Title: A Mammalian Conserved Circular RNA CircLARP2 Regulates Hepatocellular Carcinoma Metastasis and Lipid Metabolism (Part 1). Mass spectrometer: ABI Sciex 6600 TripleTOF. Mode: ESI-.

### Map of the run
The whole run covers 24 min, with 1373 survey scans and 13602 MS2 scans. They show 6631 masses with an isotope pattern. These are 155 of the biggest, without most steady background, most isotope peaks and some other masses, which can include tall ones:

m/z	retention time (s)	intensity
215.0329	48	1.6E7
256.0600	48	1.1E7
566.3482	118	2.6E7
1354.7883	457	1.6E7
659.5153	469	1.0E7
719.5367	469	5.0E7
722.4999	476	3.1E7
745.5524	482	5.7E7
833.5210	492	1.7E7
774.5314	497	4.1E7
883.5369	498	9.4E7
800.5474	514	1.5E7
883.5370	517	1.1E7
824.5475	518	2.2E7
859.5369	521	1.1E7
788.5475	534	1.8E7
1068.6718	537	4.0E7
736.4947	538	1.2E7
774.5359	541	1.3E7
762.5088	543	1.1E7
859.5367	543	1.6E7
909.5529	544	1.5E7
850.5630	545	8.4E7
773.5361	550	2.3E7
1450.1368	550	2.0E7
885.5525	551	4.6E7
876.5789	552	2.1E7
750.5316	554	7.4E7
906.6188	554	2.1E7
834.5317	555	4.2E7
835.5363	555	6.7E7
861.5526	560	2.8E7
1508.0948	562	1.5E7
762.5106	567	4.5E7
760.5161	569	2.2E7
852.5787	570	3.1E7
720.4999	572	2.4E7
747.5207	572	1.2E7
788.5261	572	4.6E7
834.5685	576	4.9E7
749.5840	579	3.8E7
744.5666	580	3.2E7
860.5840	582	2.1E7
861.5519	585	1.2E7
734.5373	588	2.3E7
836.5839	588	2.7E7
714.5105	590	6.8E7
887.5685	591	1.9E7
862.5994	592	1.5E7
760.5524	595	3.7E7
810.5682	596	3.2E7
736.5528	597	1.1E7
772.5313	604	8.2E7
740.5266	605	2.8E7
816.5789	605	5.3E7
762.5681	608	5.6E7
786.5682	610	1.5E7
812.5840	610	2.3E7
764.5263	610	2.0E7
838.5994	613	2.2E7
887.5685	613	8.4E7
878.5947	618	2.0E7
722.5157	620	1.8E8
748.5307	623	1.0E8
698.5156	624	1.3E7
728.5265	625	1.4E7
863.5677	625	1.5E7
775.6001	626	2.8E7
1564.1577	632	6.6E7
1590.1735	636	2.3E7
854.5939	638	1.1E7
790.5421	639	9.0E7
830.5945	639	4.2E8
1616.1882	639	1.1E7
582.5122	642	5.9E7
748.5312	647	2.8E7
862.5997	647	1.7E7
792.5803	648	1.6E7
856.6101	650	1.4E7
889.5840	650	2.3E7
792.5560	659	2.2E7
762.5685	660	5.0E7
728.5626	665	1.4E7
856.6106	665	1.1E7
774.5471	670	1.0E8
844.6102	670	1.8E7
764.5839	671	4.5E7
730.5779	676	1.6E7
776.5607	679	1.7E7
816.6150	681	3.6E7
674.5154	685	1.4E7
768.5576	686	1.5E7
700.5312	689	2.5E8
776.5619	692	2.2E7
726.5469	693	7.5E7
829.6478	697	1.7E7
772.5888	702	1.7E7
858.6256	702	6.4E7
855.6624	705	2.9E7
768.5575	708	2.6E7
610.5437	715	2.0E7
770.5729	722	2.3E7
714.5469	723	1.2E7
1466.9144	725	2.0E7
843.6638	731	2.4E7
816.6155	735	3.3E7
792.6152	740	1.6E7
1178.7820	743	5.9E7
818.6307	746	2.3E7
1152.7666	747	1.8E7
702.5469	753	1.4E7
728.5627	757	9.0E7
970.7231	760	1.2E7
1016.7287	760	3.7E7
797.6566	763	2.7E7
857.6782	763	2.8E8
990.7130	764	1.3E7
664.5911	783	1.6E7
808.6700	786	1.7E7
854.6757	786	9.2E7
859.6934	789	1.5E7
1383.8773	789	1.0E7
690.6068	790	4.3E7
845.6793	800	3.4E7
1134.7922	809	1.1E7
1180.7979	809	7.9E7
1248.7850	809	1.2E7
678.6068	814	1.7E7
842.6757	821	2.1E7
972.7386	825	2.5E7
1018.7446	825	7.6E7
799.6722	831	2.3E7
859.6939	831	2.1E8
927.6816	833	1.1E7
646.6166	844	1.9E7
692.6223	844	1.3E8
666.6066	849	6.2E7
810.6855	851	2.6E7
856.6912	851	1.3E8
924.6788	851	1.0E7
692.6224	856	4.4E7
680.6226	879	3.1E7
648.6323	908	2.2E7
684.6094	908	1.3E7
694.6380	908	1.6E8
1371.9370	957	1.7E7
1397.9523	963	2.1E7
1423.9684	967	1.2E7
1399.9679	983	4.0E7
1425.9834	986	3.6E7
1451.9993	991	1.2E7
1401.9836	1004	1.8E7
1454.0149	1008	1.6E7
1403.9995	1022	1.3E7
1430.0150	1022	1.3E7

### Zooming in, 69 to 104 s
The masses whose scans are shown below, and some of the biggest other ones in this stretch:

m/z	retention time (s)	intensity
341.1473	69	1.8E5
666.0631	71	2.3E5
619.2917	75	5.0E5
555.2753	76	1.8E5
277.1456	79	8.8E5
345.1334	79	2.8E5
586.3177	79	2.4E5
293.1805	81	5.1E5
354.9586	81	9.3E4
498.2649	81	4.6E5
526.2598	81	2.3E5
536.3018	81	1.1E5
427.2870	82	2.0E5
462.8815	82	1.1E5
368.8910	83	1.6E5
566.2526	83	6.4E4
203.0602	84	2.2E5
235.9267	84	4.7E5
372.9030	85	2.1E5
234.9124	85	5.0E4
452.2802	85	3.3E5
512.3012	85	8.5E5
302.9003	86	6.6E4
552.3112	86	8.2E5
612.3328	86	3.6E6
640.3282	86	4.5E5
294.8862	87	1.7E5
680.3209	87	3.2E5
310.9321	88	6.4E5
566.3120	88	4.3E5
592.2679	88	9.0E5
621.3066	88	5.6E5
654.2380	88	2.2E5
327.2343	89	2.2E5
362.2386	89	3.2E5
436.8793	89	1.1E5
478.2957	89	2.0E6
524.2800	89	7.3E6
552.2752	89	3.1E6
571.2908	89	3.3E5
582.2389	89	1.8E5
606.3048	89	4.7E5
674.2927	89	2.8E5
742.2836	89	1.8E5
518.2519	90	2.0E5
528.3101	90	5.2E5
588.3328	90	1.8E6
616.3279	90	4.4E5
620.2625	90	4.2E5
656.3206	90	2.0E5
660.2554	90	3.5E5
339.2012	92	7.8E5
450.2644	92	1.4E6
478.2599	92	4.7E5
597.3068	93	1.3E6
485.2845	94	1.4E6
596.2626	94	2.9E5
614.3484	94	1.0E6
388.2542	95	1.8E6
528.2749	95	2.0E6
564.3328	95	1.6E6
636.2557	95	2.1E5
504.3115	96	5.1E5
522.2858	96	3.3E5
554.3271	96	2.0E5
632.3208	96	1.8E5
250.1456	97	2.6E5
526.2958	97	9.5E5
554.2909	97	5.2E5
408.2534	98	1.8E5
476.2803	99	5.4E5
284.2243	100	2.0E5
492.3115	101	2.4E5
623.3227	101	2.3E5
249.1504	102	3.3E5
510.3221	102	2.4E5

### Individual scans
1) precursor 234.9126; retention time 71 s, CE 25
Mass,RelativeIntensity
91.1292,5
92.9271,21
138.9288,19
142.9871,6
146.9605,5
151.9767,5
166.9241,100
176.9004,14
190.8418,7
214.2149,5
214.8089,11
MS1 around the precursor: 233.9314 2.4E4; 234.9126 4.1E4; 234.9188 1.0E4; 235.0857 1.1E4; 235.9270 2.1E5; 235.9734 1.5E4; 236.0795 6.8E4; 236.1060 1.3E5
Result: Likely inorganic or metal-containing ion.

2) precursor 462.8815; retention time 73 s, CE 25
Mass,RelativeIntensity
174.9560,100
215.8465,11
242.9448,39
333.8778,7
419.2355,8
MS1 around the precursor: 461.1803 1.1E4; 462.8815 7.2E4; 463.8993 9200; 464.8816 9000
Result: Likely inorganic or metal-containing ion.

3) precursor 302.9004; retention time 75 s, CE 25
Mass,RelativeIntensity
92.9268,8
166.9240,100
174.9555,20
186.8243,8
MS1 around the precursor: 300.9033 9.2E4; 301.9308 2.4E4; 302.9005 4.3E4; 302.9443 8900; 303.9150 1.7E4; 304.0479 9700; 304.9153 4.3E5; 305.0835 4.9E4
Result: Likely inorganic or metal-containing ion.

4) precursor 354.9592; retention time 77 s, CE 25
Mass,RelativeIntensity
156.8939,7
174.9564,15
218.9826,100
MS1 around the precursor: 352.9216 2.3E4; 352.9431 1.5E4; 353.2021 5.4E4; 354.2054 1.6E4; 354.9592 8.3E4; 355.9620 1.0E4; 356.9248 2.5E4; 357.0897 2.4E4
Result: Likely inorganic or metal-containing ion.

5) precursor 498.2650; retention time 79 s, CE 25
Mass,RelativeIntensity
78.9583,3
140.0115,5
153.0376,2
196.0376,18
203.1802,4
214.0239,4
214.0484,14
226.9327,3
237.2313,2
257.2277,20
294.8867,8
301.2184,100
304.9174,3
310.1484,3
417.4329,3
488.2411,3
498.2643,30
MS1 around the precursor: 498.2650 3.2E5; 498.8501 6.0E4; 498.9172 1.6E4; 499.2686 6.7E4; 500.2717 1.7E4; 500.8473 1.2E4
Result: lysophosphatidylethanolamine; LPE 20:5; C25H42NO7P; [M-H]-.
Fragment ions:
  140.0115 C2H7NO4P-
  196.0376 C5H11NO5P-
  214.0484 C5H13NO6P-
  257.2277 C19H29-
  301.2184 C20H29O2-
  498.2643 C25H41NO7P- precursor

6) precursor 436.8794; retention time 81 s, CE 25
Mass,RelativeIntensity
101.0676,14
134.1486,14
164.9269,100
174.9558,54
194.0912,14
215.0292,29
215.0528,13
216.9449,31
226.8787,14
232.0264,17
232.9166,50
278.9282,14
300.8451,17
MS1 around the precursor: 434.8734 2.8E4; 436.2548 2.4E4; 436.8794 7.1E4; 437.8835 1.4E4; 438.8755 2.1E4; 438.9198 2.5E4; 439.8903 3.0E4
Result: Likely inorganic or metal-containing ion.

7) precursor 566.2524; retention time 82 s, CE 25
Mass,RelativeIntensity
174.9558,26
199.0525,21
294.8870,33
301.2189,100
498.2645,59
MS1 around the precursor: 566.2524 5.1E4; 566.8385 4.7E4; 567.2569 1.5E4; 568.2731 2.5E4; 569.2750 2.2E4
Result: Appears at about the same time as scan 5, and the two masses fit one molecule, C25H42NO7P, as [M-H]- there and [M-H+HCOONa]- here. A weak lead: LPE 20:5, C25H42NO7P, [M-H+HCOONa]-. Another ion of the same compound would help confirm this.
Fragment ions:
  301.2189 C20H29O2-
  498.2645 C25H41NO7P- (loss of CHNaO2)

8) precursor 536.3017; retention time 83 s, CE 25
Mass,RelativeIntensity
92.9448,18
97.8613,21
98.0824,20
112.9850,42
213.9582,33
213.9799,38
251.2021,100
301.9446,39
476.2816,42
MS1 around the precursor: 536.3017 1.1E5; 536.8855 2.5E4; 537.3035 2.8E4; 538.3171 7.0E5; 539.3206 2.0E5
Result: Lipid: LPC 16:2 (C24H46NO7P, [M+HCOO]-).
Fragment ions:
  251.2021 C16H27O2-

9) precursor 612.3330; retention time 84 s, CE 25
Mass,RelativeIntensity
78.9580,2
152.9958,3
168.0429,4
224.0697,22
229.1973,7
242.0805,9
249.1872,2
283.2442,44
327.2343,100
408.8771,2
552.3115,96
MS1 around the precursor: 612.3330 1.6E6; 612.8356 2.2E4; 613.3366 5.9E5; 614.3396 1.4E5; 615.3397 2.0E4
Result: lysophosphatidylcholine; LPC 22:6; C30H50NO7P; [M+HCOO]-. Double-bond position and branching are not determined.
Fragment ions:
  224.0697 C7H15NO5P-
  229.1973 C17H25-
  242.0805 C7H17NO6P-
  283.2442 C21H31-
  327.2343 C22H31O2-
  552.3115 C29H47NO7P- (loss of C2H4O2)

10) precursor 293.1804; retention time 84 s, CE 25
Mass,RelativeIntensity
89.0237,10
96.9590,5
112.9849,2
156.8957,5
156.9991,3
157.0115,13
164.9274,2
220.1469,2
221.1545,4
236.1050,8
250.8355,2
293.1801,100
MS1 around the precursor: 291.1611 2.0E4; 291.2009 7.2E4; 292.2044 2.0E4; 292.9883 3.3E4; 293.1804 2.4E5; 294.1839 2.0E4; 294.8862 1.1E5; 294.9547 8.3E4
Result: Ion C14H29O4S-, likely [M-H]- of C14H30O4S; structure open.

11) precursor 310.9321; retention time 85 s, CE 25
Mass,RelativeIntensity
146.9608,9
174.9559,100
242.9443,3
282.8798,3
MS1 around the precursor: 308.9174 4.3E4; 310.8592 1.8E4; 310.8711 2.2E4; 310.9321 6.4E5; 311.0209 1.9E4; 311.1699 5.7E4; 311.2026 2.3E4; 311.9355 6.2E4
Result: Likely inorganic or metal-containing ion.

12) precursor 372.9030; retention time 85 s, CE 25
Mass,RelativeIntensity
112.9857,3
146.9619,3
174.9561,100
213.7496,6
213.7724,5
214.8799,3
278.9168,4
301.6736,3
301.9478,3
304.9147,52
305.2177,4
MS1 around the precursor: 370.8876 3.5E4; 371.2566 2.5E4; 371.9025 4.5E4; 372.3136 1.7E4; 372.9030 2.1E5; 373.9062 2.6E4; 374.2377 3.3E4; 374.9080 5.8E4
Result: Likely inorganic or metal-containing ion.

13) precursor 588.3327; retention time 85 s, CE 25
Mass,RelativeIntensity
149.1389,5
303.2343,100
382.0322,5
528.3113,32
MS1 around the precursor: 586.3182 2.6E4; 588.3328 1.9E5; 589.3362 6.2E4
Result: Likely the lipid LPC 20:4 (C28H50NO7P, [M+HCOO]-).
Fragment ions:
  303.2343 C20H31O2-
  528.3113 C27H47NO7P- (loss of C2H4O2)

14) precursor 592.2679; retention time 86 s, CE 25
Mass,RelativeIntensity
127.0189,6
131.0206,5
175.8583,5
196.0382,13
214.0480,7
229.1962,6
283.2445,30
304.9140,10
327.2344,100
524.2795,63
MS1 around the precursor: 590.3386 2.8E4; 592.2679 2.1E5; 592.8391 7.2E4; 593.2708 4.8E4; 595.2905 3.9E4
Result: A weak lead: LPE 22:6, C27H44NO7P, [M-H+HCOONa]-. Another ion of the same compound would help confirm this.
Fragment ions:
  229.1962 C17H25-
  283.2445 C21H31-
  327.2344 C22H31O2-
  524.2795 C27H43NO7P- (loss of CHNaO2)

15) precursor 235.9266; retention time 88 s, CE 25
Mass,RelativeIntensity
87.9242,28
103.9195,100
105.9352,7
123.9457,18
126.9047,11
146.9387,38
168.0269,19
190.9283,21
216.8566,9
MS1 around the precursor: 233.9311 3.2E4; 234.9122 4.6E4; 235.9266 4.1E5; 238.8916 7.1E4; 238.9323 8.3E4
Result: Likely inorganic or metal-containing ion.

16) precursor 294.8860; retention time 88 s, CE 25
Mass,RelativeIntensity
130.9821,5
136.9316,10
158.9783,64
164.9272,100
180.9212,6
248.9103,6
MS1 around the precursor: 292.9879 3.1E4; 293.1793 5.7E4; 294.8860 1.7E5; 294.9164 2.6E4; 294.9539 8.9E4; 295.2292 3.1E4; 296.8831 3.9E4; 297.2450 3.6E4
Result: Likely inorganic or metal-containing ion.

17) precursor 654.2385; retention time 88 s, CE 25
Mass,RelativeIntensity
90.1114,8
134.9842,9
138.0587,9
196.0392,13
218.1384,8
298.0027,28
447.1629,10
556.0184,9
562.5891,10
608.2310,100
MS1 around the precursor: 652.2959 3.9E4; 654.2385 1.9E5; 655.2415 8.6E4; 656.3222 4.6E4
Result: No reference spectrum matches. No formula scored well.

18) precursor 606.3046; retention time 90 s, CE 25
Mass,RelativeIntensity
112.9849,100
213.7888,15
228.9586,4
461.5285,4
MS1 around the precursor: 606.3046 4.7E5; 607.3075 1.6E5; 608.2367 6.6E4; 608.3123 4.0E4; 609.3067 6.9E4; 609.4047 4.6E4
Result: A weak lead: LPE 19:1, C24H48NO7P, [M+CF3COO]-. Another ion of the same compound would help confirm this.

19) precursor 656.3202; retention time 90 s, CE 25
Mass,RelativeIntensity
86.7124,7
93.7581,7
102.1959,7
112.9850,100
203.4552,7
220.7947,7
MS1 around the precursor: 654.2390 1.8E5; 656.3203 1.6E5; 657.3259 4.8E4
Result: Elutes with scan 13, and the two masses fit one molecule, C28H50NO7P, as [M+HCOO]- there and [M+HCOO+HCOONa]- here. The ion is then C30H52NNaO11P-.
Fragment ions:
  112.9850 C2H2NaO4-

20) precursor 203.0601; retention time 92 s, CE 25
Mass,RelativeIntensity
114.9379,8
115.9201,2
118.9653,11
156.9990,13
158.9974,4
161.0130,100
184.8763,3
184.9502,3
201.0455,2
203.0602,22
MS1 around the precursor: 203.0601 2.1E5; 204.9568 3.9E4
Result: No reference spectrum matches. Candidate ion formulas, none certain: C8H12ClN2O2-, score 0.15. Mass differences fit C3H6 to 161.0130.

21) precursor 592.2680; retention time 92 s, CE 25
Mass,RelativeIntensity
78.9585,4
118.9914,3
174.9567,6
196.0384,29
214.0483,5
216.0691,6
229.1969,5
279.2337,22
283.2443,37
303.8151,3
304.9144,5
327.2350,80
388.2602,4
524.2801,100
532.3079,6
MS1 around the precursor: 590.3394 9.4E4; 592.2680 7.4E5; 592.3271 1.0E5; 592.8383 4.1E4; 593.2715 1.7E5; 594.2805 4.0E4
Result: A weak lead: LPE 22:6, C27H44NO7P, [M-H+HCOONa]-. Another ion of the same compound would help confirm this.
Fragment ions:
  78.9585 O3P-
  229.1969 C17H25-
  279.2337 C18H31O2-
  283.2443 C21H31-
  524.2801 C27H43NO7P- (loss of CHNaO2)

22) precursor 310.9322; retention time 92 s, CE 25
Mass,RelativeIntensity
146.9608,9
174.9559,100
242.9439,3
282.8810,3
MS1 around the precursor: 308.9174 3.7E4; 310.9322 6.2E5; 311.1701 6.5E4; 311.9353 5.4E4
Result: Likely inorganic or metal-containing ion.

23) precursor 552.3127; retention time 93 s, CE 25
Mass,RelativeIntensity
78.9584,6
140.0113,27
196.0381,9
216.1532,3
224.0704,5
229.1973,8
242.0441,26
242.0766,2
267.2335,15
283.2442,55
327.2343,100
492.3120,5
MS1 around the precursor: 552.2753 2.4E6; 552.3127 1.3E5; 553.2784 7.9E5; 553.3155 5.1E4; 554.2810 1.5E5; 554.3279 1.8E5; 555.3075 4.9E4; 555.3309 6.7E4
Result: Comes out with scan 9, which has this ion among its fragments, so it may be a piece broken off in the ion source. Going by this scan only: A weak lead: LPE 24:6, C29H48NO7P, [M-H]-. The spectrum may be mixed.
Fragment ions:
  78.9584 O3P-
  140.0113 C2H7NO4P-
  196.0381 C5H11NO5P-
  224.0704 C7H15NO5P-
  229.1973 C17H25-
  242.0441 C6H13NO7P-
  267.2335 C17H31O2-
  283.2442 C21H31-
  327.2343 C22H31O2-

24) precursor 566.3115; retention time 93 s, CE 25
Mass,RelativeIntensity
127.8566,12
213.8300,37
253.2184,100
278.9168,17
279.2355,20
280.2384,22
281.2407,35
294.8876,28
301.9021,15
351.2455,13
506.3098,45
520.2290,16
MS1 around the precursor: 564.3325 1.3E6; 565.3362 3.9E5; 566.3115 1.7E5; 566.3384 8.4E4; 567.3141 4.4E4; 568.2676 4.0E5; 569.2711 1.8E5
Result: Tentative composition C26H49NO10P-.

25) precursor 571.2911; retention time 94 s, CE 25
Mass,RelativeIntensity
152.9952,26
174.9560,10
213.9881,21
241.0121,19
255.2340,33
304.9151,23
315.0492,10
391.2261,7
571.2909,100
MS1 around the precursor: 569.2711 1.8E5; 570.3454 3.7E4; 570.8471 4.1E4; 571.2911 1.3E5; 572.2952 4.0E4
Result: lysophosphatidylinositol; LPI 16:0; C25H49O12P; [M-H]-. Branching and the place of the chain on the backbone are not determined.
Fragment ions:
  241.0121 C6H10O8P-
  255.2340 C16H31O2-
  315.0492 C9H16O10P-
  391.2261 C19H36O6P-
  571.2909 C25H48O12P- precursor

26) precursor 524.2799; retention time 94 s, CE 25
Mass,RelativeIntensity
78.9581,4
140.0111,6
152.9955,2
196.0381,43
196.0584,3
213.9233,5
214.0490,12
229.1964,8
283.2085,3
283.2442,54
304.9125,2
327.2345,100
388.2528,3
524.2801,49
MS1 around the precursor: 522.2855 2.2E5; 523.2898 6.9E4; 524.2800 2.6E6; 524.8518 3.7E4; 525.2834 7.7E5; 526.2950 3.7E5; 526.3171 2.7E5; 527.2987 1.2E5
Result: Appears at about the same time as scan 14, and the two masses fit one molecule, C27H44NO7P, as [M-H+HCOONa]- there and [M-H]- here. Fragments are those of a lysophosphatidylethanolamine. Mass fits LPE 22:6, C27H44NO7P, as [M-H]-.
Fragment ions:
  196.0381 C5H11NO5P-
  214.0490 C5H13NO6P-
  229.1964 C17H25-
  283.2442 C21H31-
  327.2345 C22H31O2-
  524.2801 C27H43NO7P- precursor

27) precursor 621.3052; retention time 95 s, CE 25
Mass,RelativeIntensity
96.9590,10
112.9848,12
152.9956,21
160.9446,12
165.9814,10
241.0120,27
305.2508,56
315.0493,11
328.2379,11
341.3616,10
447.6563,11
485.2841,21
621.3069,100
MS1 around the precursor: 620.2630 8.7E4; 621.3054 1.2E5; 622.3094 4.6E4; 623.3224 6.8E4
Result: Level 3: LPI 20:3 | C29H51O12P | [M-H]-.
Fragment ions:
  152.9956 C3H6O5P-
  241.0120 C6H10O8P-
  315.0493 C9H16O10P-
  621.3069 C29H50O12P- precursor

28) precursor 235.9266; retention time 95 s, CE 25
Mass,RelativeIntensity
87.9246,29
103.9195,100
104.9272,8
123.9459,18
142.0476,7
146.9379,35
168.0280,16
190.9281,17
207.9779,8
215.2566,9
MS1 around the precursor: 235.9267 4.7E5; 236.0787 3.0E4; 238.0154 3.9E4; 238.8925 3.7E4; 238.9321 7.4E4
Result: Likely inorganic or metal-containing ion.

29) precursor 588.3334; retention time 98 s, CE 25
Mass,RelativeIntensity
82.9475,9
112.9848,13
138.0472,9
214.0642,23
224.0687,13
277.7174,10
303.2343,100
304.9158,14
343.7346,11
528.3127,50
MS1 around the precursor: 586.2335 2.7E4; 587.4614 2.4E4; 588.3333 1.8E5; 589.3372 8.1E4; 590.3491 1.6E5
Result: Lipid: LPC 20:4 (C28H50NO7P, [M+HCOO]-). Double-bond position and branching are not determined.
Fragment ions:
  214.0642 C9H13NO3P-
  224.0687 C11H12O5-•
  303.2343 C20H31O2-

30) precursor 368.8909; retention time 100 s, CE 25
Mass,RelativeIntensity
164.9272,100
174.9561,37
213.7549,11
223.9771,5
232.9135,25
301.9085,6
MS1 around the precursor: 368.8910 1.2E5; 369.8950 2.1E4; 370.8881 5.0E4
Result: Likely inorganic or metal-containing ion.

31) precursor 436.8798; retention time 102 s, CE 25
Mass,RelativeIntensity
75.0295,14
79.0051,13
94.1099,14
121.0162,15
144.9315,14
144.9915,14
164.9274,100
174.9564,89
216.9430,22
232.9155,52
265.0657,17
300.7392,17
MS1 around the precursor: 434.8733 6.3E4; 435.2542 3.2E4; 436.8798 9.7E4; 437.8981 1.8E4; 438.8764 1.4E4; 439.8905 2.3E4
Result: Likely inorganic or metal-containing ion.

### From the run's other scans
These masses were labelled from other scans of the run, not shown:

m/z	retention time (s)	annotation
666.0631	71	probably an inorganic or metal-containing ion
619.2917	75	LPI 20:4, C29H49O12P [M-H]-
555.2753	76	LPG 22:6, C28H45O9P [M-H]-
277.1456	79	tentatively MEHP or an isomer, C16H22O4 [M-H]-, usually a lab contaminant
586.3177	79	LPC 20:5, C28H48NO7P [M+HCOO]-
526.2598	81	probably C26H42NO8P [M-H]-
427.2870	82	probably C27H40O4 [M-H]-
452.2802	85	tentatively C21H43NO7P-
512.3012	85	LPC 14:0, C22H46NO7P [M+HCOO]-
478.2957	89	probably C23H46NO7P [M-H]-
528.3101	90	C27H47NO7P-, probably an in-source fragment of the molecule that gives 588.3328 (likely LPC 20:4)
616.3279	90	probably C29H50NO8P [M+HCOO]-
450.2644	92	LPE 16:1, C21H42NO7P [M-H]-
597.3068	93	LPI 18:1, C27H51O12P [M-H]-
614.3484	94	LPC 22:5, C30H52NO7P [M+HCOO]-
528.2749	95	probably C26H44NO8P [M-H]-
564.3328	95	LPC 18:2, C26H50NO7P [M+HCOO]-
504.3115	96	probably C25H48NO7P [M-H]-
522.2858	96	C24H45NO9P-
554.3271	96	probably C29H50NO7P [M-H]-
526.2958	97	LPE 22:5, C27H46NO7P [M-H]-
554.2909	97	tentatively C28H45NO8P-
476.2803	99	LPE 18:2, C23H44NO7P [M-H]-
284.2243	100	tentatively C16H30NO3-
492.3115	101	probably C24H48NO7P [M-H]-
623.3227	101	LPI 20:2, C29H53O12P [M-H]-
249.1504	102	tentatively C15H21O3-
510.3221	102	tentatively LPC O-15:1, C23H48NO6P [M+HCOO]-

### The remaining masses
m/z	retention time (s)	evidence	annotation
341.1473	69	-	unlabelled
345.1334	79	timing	probably [M-H+HCOONa]- of the molecule that gives 277.1456 (tentatively MEHP or an isomer), usually a lab contaminant
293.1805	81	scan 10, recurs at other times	probably C14H30O4S [M-H]- (perhaps background, or a peak's tail)
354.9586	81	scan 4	probably an inorganic or metal-containing ion
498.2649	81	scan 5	LPE 20:5, C25H42NO7P [M-H]-
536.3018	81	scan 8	LPC 16:2, C24H46NO7P [M+HCOO]-
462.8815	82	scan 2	probably an inorganic or metal-containing ion
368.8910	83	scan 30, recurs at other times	probably an inorganic or metal-containing ion (perhaps background, or a peak's tail)
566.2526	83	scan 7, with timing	probably [M-H+HCOONa]- of the molecule that gives 498.2649 (LPE 20:5)
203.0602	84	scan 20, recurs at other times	unlabelled (perhaps background, or a peak's tail)
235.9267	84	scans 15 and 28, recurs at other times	probably an inorganic or metal-containing ion (perhaps background, or a peak's tail)
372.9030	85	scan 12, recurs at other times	probably an inorganic or metal-containing ion (perhaps background, or a peak's tail)
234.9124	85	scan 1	probably an inorganic or metal-containing ion
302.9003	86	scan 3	probably an inorganic or metal-containing ion
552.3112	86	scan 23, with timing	tentatively LPE 24:6, C29H48NO7P [M-H]- (the spectrum may be mixed), though it may just be an in-source fragment of the molecule that gives 612.3328 (LPC 22:6)
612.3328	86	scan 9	LPC 22:6, C30H50NO7P [M+HCOO]-
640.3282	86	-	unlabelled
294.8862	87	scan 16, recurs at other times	probably an inorganic or metal-containing ion (perhaps background, or a peak's tail)
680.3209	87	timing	probably [M+HCOO+HCOONa]- of the molecule that gives 612.3328 (LPC 22:6)
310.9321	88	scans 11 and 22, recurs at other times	probably an inorganic or metal-containing ion (perhaps background, or a peak's tail)
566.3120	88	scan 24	tentatively C26H49NO10P-
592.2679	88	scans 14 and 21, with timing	probably [M-H+HCOONa]- of the molecule that gives 524.2800 (LPE 22:6)
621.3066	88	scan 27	LPI 20:3, C29H51O12P [M-H]-
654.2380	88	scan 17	unlabelled
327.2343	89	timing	probably an in-source fragment of the molecule that gives 524.2800 (LPE 22:6)
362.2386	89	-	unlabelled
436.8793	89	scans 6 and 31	probably an inorganic or metal-containing ion
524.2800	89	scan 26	LPE 22:6, C27H44NO7P [M-H]-
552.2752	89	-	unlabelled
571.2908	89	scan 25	LPI 16:0, C25H49O12P [M-H]-
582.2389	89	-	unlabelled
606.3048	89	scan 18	tentatively LPE 19:1, C24H48NO7P [M+CF3COO]-
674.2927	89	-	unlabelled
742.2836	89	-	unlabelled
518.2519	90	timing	probably [M-H+HCOONa]- of the molecule that gives 450.2644 (LPE 16:1)
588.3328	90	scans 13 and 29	likely LPC 20:4, C28H50NO7P [M+HCOO]-
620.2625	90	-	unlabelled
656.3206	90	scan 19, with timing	probably [M+HCOO+HCOONa]- of the molecule that gives 588.3328 (likely LPC 20:4)
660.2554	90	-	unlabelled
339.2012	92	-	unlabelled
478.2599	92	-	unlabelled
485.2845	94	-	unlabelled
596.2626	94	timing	probably [M-H+HCOONa]- of the molecule that gives 528.2749 (C26H44NO8P)
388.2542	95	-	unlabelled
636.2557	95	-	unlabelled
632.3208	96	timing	probably [M+HCOO+HCOONa]- of the molecule that gives 564.3328 (LPC 18:2)
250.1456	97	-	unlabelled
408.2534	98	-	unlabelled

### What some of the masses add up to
- At 79 s, 2 masses probably come from one molecule, tentatively MEHP or an isomer (C16H22O4), usually a lab contaminant: 277.1456 [M-H]- and 345.1334 [M-H+HCOONa]-.
- At 81 s, 2 masses probably come from one molecule, LPE 20:5 (C25H42NO7P): 498.2649 [M-H]- and 566.2526 [M-H+HCOONa]-.
- At 86 s, 2 masses probably come from one molecule, LPC 22:6 (C30H50NO7P): 612.3328 [M+HCOO]- and 680.3209 [M+HCOO+HCOONa]-.
- At 89 s, 3 masses probably come from one molecule, LPE 22:6 (C27H44NO7P): 524.2800 [M-H]-, 592.2679 [M-H+HCOONa]- and 327.2343 fragment.
- At 90 s, 3 masses probably come from one molecule, likely LPC 20:4 (C28H50NO7P): 588.3328 [M+HCOO]-, 656.3206 [M+HCOO+HCOONa]- and 528.3101 fragment.
- At 92 s, 2 masses probably come from one molecule, LPE 16:1 (C21H42NO7P): 450.2644 [M-H]- and 518.2519 [M-H+HCOONa]-.
- At 95 s, 2 masses probably come from one molecule, LPC 18:2 (C26H50NO7P): 564.3328 [M+HCOO]- and 632.3208 [M+HCOO+HCOONa]-.
- At 95 s, 2 masses probably come from one molecule, C26H44NO8P: 528.2749 [M-H]- and 596.2626 [M-H+HCOONa]-.